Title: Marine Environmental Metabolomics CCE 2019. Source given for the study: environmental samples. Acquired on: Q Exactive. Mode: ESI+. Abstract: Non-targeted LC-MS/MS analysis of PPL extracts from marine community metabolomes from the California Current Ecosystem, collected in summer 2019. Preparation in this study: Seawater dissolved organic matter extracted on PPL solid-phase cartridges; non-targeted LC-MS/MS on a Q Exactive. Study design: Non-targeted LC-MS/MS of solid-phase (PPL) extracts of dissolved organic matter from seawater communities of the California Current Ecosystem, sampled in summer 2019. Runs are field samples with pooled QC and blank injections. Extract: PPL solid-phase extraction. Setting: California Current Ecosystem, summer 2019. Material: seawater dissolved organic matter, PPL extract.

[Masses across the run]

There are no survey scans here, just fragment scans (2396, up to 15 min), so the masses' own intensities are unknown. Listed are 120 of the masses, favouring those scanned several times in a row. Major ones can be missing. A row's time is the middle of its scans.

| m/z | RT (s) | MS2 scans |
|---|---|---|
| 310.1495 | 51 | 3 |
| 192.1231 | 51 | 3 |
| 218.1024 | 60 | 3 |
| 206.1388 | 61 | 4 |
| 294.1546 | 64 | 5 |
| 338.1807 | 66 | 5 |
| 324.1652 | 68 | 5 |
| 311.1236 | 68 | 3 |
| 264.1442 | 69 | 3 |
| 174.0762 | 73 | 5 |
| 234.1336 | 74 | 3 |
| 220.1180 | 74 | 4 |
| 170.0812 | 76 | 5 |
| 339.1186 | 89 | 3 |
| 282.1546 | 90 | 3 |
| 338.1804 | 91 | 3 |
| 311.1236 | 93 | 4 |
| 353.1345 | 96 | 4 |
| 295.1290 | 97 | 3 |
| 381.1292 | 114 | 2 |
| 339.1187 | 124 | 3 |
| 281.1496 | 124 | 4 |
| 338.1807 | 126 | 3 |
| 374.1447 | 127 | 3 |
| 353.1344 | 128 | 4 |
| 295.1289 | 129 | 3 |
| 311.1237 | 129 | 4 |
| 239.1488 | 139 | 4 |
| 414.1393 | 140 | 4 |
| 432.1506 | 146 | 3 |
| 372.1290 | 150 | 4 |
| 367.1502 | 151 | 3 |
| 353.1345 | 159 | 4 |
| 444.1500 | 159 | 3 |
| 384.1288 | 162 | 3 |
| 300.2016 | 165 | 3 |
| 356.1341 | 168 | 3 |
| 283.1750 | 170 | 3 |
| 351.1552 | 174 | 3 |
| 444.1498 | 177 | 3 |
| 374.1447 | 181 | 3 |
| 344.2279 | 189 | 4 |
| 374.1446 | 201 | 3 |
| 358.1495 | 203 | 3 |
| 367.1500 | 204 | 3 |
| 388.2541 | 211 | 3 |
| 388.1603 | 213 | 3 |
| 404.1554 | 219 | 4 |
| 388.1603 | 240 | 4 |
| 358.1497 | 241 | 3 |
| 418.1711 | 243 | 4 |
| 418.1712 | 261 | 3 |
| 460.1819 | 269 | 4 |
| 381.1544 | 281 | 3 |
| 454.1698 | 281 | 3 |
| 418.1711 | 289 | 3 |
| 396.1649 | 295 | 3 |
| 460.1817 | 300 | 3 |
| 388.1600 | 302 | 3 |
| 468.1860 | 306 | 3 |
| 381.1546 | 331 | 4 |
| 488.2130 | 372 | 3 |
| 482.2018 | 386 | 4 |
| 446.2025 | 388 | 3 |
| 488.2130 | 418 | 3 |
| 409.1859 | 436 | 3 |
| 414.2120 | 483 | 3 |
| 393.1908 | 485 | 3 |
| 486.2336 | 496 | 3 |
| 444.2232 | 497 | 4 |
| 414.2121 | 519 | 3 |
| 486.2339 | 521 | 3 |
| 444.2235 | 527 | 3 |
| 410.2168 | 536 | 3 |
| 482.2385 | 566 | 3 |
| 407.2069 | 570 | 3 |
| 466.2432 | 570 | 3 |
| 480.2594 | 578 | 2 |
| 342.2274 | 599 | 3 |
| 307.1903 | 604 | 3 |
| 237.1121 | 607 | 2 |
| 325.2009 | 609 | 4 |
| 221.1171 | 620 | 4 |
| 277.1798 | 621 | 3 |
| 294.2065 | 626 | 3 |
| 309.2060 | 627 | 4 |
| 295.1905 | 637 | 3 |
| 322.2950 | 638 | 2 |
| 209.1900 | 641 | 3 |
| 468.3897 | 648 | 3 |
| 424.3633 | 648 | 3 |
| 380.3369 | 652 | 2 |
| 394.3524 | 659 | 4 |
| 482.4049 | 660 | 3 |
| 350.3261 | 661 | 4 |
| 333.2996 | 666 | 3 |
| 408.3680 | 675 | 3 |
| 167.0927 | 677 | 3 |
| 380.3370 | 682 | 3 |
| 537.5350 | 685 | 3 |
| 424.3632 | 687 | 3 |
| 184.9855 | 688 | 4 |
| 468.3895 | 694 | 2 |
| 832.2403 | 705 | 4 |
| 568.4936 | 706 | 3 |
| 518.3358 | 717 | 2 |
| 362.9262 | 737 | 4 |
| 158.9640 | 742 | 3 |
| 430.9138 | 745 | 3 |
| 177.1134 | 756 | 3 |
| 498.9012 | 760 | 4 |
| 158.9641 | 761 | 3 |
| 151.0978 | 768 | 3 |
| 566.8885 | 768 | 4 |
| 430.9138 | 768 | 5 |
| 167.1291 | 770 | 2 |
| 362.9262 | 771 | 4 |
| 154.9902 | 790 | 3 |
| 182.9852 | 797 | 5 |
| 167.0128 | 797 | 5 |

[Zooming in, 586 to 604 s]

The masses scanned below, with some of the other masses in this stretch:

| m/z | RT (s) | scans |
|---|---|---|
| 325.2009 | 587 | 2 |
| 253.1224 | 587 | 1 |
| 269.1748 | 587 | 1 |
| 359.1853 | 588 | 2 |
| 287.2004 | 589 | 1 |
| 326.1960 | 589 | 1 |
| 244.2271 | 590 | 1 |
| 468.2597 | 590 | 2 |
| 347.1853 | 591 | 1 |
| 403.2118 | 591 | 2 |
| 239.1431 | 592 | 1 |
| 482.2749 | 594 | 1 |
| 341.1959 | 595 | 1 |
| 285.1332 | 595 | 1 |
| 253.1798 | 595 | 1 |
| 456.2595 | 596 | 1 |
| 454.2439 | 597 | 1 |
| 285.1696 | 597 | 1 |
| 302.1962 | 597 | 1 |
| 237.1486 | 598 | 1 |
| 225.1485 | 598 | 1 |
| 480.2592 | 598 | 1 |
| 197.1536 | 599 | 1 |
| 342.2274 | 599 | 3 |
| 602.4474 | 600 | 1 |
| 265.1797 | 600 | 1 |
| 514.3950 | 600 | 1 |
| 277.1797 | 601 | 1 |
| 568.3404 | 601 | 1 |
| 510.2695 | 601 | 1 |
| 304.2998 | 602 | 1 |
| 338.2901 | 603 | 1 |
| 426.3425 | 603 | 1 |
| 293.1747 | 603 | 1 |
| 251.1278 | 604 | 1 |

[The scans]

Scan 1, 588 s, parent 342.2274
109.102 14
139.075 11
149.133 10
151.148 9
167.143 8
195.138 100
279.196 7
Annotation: Composition C18H32NO5+; not identified further.
Fragment ions:
- 109.102 C8H13+
- 139.075 C8H11O2+
- 149.133 C11H17+
- 151.148 C11H19+
- 167.143 C11H19O+
- 195.138 C12H19O2+
- 279.196 C17H27O3+

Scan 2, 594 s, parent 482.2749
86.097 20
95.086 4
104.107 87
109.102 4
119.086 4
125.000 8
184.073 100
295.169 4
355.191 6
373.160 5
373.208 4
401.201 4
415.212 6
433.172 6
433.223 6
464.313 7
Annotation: Formula candidates: C25H40NO8+ 0.64. If C25H40NO8+: fragments: 433.223 C24H33O7+, 415.212 C24H31O6+, 355.191 C22H27O4+, 119.086 C9H11+, 109.102 C8H13+, 95.086 C7H11+.

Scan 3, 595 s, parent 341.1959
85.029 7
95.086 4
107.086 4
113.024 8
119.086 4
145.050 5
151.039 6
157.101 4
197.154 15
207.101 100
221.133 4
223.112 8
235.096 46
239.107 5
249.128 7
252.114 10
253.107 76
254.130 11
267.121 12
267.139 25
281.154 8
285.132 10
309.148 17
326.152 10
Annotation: Best ion formula, uncertain: C18H29O6+. This scan alone may not settle the call.

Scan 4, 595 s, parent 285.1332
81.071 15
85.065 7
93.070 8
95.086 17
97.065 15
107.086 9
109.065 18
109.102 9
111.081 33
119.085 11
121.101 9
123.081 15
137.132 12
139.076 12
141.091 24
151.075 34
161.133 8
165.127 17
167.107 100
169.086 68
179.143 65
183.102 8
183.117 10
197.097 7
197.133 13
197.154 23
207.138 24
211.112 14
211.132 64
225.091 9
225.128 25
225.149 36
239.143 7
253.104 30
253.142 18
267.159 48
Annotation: Best ion formula, uncertain: C14H21O6+.
Fragment ions:
- 81.071 C6H9+
- 85.065 C5H9O+
- 93.070 C7H9+
- 95.086 C7H11+
- 97.065 C6H9O+
- 107.086 C8H11+
- 109.065 C7H9O+
- 109.102 C8H13+
- 111.081 C7H11O+
- 119.085 C9H11+
- 121.101 C9H13+
- 123.081 C8H11O+
- 137.132 C10H17+
- 139.076 C8H11O2+
- 141.091 C8H13O2+
- 151.075 C9H11O2+
- 161.133 C12H17+
- 165.127 C11H17O+
- 167.107 C10H15O2+
- 169.086 C9H13O3+
- 179.143 C12H19O+
- 183.102 C10H15O3+
- 197.154 C12H21O2+
- 207.138 C13H19O2+

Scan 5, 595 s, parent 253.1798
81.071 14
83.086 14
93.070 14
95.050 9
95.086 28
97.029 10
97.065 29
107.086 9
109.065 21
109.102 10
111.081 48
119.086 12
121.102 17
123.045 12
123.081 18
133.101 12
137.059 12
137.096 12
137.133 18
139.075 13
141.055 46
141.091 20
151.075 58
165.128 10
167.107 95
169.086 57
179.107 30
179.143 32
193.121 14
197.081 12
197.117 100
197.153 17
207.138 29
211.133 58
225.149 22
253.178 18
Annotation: Ion C15H25O3+, likely [M+H]+ of C15H24O3; structure open.
Fragment ions:
- 81.071 C6H9+
- 83.086 C6H11+
- 93.070 C7H9+
- 95.050 C6H7O+
- 95.086 C7H11+
- 97.029 C5H5O2+
- 97.065 C6H9O+
- 107.086 C8H11+
- 109.065 C7H9O+
- 109.102 C8H13+
- 111.081 C7H11O+
- 119.086 C9H11+
- 121.102 C9H13+
- 123.045 C7H7O2+
- 123.081 C8H11O+
- 133.101 C10H13+
- 137.059 C8H9O2+
- 137.133 C10H17+
- 139.075 C8H11O2+
- 141.055 C7H9O3+
- 141.091 C8H13O2+
- 151.075 C9H11O2+
- 165.128 C11H17O+
- 167.107 C10H15O2+
- 169.086 C9H13O3+
- 179.107 C11H15O2+
- 179.143 C12H19O+
- 197.117 C11H17O3+
- 197.153 C12H21O2+
- 211.133 C12H19O3+
- 225.149 C13H21O3+
- 253.178 precursor

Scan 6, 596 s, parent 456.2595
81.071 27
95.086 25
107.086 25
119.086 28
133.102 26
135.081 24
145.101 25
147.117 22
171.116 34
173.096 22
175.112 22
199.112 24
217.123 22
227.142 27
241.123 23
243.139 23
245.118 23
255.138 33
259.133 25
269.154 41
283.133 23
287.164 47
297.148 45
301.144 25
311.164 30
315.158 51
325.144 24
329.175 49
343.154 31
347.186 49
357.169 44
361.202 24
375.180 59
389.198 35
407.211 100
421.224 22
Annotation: Ion C23H38NO8+, likely [M+NH4]+ of C23H34O8; structure open.
Fragment ions:
- 81.071 C6H9+
- 95.086 C7H11+
- 107.086 C8H11+
- 119.086 C9H11+
- 133.102 C10H13+
- 135.081 C9H11O+
- 145.101 C11H13+
- 147.117 C11H15+
- 173.096 C12H13O+
- 175.112 C12H15O+
- 199.112 C14H15O+
- 217.123 C14H17O2+
- 241.123 C16H17O2+
- 243.139 C16H19O2+
- 245.118 C15H17O3+
- 311.164 C20H23O3+
- 325.144 C20H21O4+
- 329.175 C20H25O4+
- 343.154 C20H23O5+
- 347.186 C20H27O5+
- 361.202 C21H29O5+
- 375.180 C21H27O6+
- 389.198 C22H29O6+
- 421.224 C23H33O7+

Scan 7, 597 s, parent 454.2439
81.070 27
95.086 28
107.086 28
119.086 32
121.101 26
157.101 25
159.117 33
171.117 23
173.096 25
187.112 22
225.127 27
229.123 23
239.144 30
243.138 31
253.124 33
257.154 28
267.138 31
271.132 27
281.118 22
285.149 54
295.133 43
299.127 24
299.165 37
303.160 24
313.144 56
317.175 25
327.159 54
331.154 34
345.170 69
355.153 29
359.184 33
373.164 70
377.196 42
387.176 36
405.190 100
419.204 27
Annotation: Best ion formula, uncertain: C23H36NO8+. This scan alone may not settle the call.

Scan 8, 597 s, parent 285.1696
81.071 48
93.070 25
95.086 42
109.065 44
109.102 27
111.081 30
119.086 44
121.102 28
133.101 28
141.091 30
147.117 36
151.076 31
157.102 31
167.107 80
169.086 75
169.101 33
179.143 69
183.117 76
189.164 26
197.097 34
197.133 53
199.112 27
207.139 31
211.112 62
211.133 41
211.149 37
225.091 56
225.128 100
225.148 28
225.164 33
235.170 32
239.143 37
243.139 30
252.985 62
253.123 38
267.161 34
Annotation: Ion C15H25O5+, likely [M+H]+ of C15H24O5; structure open.
Fragment ions:
- 81.071 C6H9+
- 93.070 C7H9+
- 95.086 C7H11+
- 109.065 C7H9O+
- 109.102 C8H13+
- 111.081 C7H11O+
- 119.086 C9H11+
- 121.102 C9H13+
- 133.101 C10H13+
- 141.091 C8H13O2+
- 147.117 C11H15+
- 151.076 C9H11O2+
- 157.102 C12H13+
- 167.107 C10H15O2+
- 169.086 C9H13O3+
- 169.101 C13H13+
- 179.143 C12H19O+
- 183.117 C14H15+
- 189.164 C14H21+
- 197.097 C14H13O+
- 199.112 C14H15O+
- 207.139 C13H19O2+
- 211.133 C12H19O3+

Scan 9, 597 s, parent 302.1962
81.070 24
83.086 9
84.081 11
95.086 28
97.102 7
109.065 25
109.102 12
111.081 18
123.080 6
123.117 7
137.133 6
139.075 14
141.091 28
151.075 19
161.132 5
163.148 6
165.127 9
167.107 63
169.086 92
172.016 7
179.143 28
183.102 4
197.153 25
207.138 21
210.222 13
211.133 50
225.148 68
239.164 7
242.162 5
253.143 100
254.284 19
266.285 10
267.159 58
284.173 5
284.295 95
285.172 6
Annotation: Comes out with scan 8, and the two masses fit one molecule, C15H24O5, as [M+H]+ there and [M+NH4]+ here. So this ion is probably C15H28NO5+.
Fragment ions:
- 81.070 C6H9+
- 83.086 C6H11+
- 95.086 C7H11+
- 97.102 C7H13+
- 109.065 C7H9O+
- 109.102 C8H13+
- 111.081 C7H11O+
- 123.080 C8H11O+
- 123.117 C9H15+
- 137.133 C10H17+
- 139.075 C8H11O2+
- 141.091 C8H13O2+
- 151.075 C9H11O2+
- 161.132 C12H17+
- 163.148 C12H19+
- 165.127 C11H17O+
- 167.107 C10H15O2+
- 169.086 C9H13O3+
- 179.143 C12H19O+
- 183.102 C10H15O3+
- 197.153 C12H21O2+
- 207.138 C13H19O2+
- 211.133 C12H19O3+

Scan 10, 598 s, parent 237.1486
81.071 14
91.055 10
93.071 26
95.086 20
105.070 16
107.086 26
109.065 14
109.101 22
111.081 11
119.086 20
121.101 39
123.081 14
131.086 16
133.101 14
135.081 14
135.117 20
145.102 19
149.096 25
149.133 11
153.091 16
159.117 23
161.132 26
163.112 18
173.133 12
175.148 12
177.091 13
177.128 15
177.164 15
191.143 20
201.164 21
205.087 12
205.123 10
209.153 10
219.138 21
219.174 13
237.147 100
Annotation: Mass differences fit H2O to 219.138, CH2O2 to 191.143, C2H4O2 to 177.128, CH2O2 + H2O to 173.133. Fragments with one fitting formula: 173.133 C13H17+, 159.117 C12H15+, 149.133 C11H17+, 145.102 C11H13+, 135.117 C10H15+, 135.081 C9H11O+, 133.101 C10H13+, 131.086 C10H11+, 123.081 C8H11O+, 121.101 C9H13+, 119.086 C9H11+, 111.081 C7H11O+, 109.101 C8H13+, 109.065 C7H9O+, 107.086 C8H11+, 105.070 C8H9+, 95.086 C7H11+, 93.071 C7H9+, 91.055 C7H7+, 81.071 C6H9+. Possible markers: 91.055 (benzyl or tropylium).

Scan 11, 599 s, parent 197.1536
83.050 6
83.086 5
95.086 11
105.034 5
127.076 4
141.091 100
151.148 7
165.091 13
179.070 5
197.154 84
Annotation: Ion C12H21O2+, likely [M+H]+ of C12H20O2; structure open.
Fragment ions:
- 83.050 C5H7O+
- 83.086 C6H11+
- 95.086 C7H11+
- 127.076 C7H11O2+
- 141.091 C8H13O2+
- 151.148 C11H19+
- 197.154 precursor

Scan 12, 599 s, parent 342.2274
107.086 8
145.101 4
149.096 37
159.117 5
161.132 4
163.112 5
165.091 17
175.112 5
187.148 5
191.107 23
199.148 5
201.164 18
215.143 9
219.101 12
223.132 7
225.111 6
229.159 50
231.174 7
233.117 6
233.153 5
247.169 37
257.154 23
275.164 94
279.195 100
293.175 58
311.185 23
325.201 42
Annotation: Ion C18H32NO5+, likely [M+NH4]+ of C18H28O5; structure open.
Fragment ions:
- 107.086 C8H11+
- 145.101 C11H13+
- 149.096 C10H13O+
- 159.117 C12H15+
- 161.132 C12H17+
- 163.112 C11H15O+
- 165.091 C10H13O2+
- 175.112 C12H15O+
- 187.148 C14H19+
- 199.148 C15H19+
- 201.164 C15H21+
- 215.143 C15H19O+
- 229.159 C16H21O+
- 231.174 C16H23O+
- 247.169 C16H23O2+
- 279.195 C17H27O3+
- 325.201 C18H29O5+

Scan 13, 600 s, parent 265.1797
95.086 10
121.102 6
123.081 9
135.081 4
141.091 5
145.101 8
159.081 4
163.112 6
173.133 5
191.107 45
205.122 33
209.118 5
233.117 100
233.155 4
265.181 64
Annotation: Composition C16H25O3+; not identified further.

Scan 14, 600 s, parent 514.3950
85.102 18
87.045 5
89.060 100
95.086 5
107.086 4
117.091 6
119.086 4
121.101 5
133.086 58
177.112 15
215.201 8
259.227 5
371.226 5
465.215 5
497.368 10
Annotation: Tentatively CCCCCCCCCOCCOCCOCCOCCOCCOCCOCCOCCO or a related isomer (C25H52O9, [M+NH4]+). Class: Organooxygen compounds.
Structure candidates for C25H52O9 [M+NH4]+, most likely first:
- CCCCCCCCCOCCOCCOCCOCCOCCOCCOCCOCCO, p=0.27
- not listed, p=0.73
Fragment ions:
- 85.102 C6H13+
- 87.045 C4H7O2+
- 89.060 C4H9O2+
- 95.086 C7H11+
- 107.086 C8H11+
- 117.091 C6H13O2+
- 119.086 C9H11+
- 121.101 C9H13+
- 133.086 C6H13O3+
- 177.112 C8H17O4+
- 215.201 C13H27O2+
- 259.227 C15H31O3+
- 497.368 C25H53O9+

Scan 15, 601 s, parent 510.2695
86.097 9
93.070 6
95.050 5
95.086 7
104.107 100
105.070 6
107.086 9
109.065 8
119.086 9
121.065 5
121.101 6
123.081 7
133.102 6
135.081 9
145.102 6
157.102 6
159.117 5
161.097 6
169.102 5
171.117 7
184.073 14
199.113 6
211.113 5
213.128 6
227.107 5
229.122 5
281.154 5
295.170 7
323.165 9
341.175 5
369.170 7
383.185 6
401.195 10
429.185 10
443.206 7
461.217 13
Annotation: Best ion formula, uncertain: C26H40NO9+.
Fragment ions:
- 93.070 C7H9+
- 95.050 C6H7O+
- 95.086 C7H11+
- 105.070 C8H9+
- 107.086 C8H11+
- 109.065 C7H9O+
- 119.086 C9H11+
- 121.065 C8H9O+
- 121.101 C9H13+
- 123.081 C8H11O+
- 133.102 C10H13+
- 135.081 C9H11O+
- 145.102 C11H13+
- 157.102 C12H13+
- 159.117 C12H15+
- 161.097 C11H13O+
- 169.102 C13H13+
- 171.117 C13H15+
- 199.113 C14H15O+
- 211.113 C15H15O+
- 213.128 C15H17O+
- 227.107 C15H15O2+
- 229.122 C15H17O2+
- 383.185 C23H27O5+

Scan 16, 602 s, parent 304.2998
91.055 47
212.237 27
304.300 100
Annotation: [M]+ of C21H38N: Benzododecinium, CCCCCCCCCCCC[N+](C)(C)Cc1ccccc1, or an isomer much like it. Class: Benzene and substituted derivatives.
Fragment ions:
- 91.055 C7H7+
- 212.237 C14H30N+
- 304.300 precursor

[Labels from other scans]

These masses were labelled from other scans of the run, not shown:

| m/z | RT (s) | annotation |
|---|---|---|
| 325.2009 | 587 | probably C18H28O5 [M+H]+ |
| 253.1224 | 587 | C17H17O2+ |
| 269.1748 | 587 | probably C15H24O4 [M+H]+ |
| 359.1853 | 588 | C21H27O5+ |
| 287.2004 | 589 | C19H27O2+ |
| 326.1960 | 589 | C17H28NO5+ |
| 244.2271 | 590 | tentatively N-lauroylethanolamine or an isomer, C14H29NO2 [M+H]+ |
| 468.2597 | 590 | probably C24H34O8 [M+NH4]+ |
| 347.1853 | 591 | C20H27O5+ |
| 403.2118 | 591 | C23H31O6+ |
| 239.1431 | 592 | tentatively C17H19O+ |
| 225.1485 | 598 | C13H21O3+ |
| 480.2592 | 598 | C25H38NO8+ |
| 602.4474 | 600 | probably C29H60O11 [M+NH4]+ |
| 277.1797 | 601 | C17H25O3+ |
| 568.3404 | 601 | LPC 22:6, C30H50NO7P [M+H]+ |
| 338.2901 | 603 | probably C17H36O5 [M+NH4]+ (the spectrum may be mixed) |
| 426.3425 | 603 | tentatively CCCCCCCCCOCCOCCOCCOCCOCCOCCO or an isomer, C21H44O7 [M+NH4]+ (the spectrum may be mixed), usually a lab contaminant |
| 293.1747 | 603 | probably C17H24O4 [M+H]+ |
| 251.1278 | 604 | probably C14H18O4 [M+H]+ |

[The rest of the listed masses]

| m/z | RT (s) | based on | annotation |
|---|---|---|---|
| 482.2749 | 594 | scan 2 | unassigned |
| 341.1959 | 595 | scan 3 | tentatively C18H29O6+ |
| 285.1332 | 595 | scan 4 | tentatively C14H21O6+ |
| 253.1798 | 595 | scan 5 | probably C15H24O3 [M+H]+ |
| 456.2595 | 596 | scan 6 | probably C23H34O8 [M+NH4]+ |
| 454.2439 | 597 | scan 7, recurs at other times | tentatively C23H36NO8+ (perhaps background, or a peak's tail) |
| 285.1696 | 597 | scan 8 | probably C15H24O5 [M+H]+ |
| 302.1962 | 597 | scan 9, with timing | probably [M+NH4]+ of the molecule that gives 285.1696 (C15H24O5) |
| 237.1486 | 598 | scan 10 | unassigned |
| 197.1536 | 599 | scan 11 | probably C12H20O2 [M+H]+ |
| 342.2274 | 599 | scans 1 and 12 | probably C18H28O5 [M+NH4]+ |
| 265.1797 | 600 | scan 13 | probably C16H25O3+ |
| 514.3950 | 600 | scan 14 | tentatively CCCCCCCCCOCCOCCOCCOCCOCCOCCOCCOCCO or an isomer, C25H52O9 [M+NH4]+, usually a lab contaminant |
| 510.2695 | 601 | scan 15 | tentatively C26H40NO9+ |
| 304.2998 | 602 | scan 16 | Benzododecinium or an isomer, C21H38N [M]+, usually a lab contaminant |

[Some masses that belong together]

- At 597 s, 2 masses probably come from one molecule, C15H24O5: 285.1696 [M+H]+ and 302.1962 [M+NH4]+.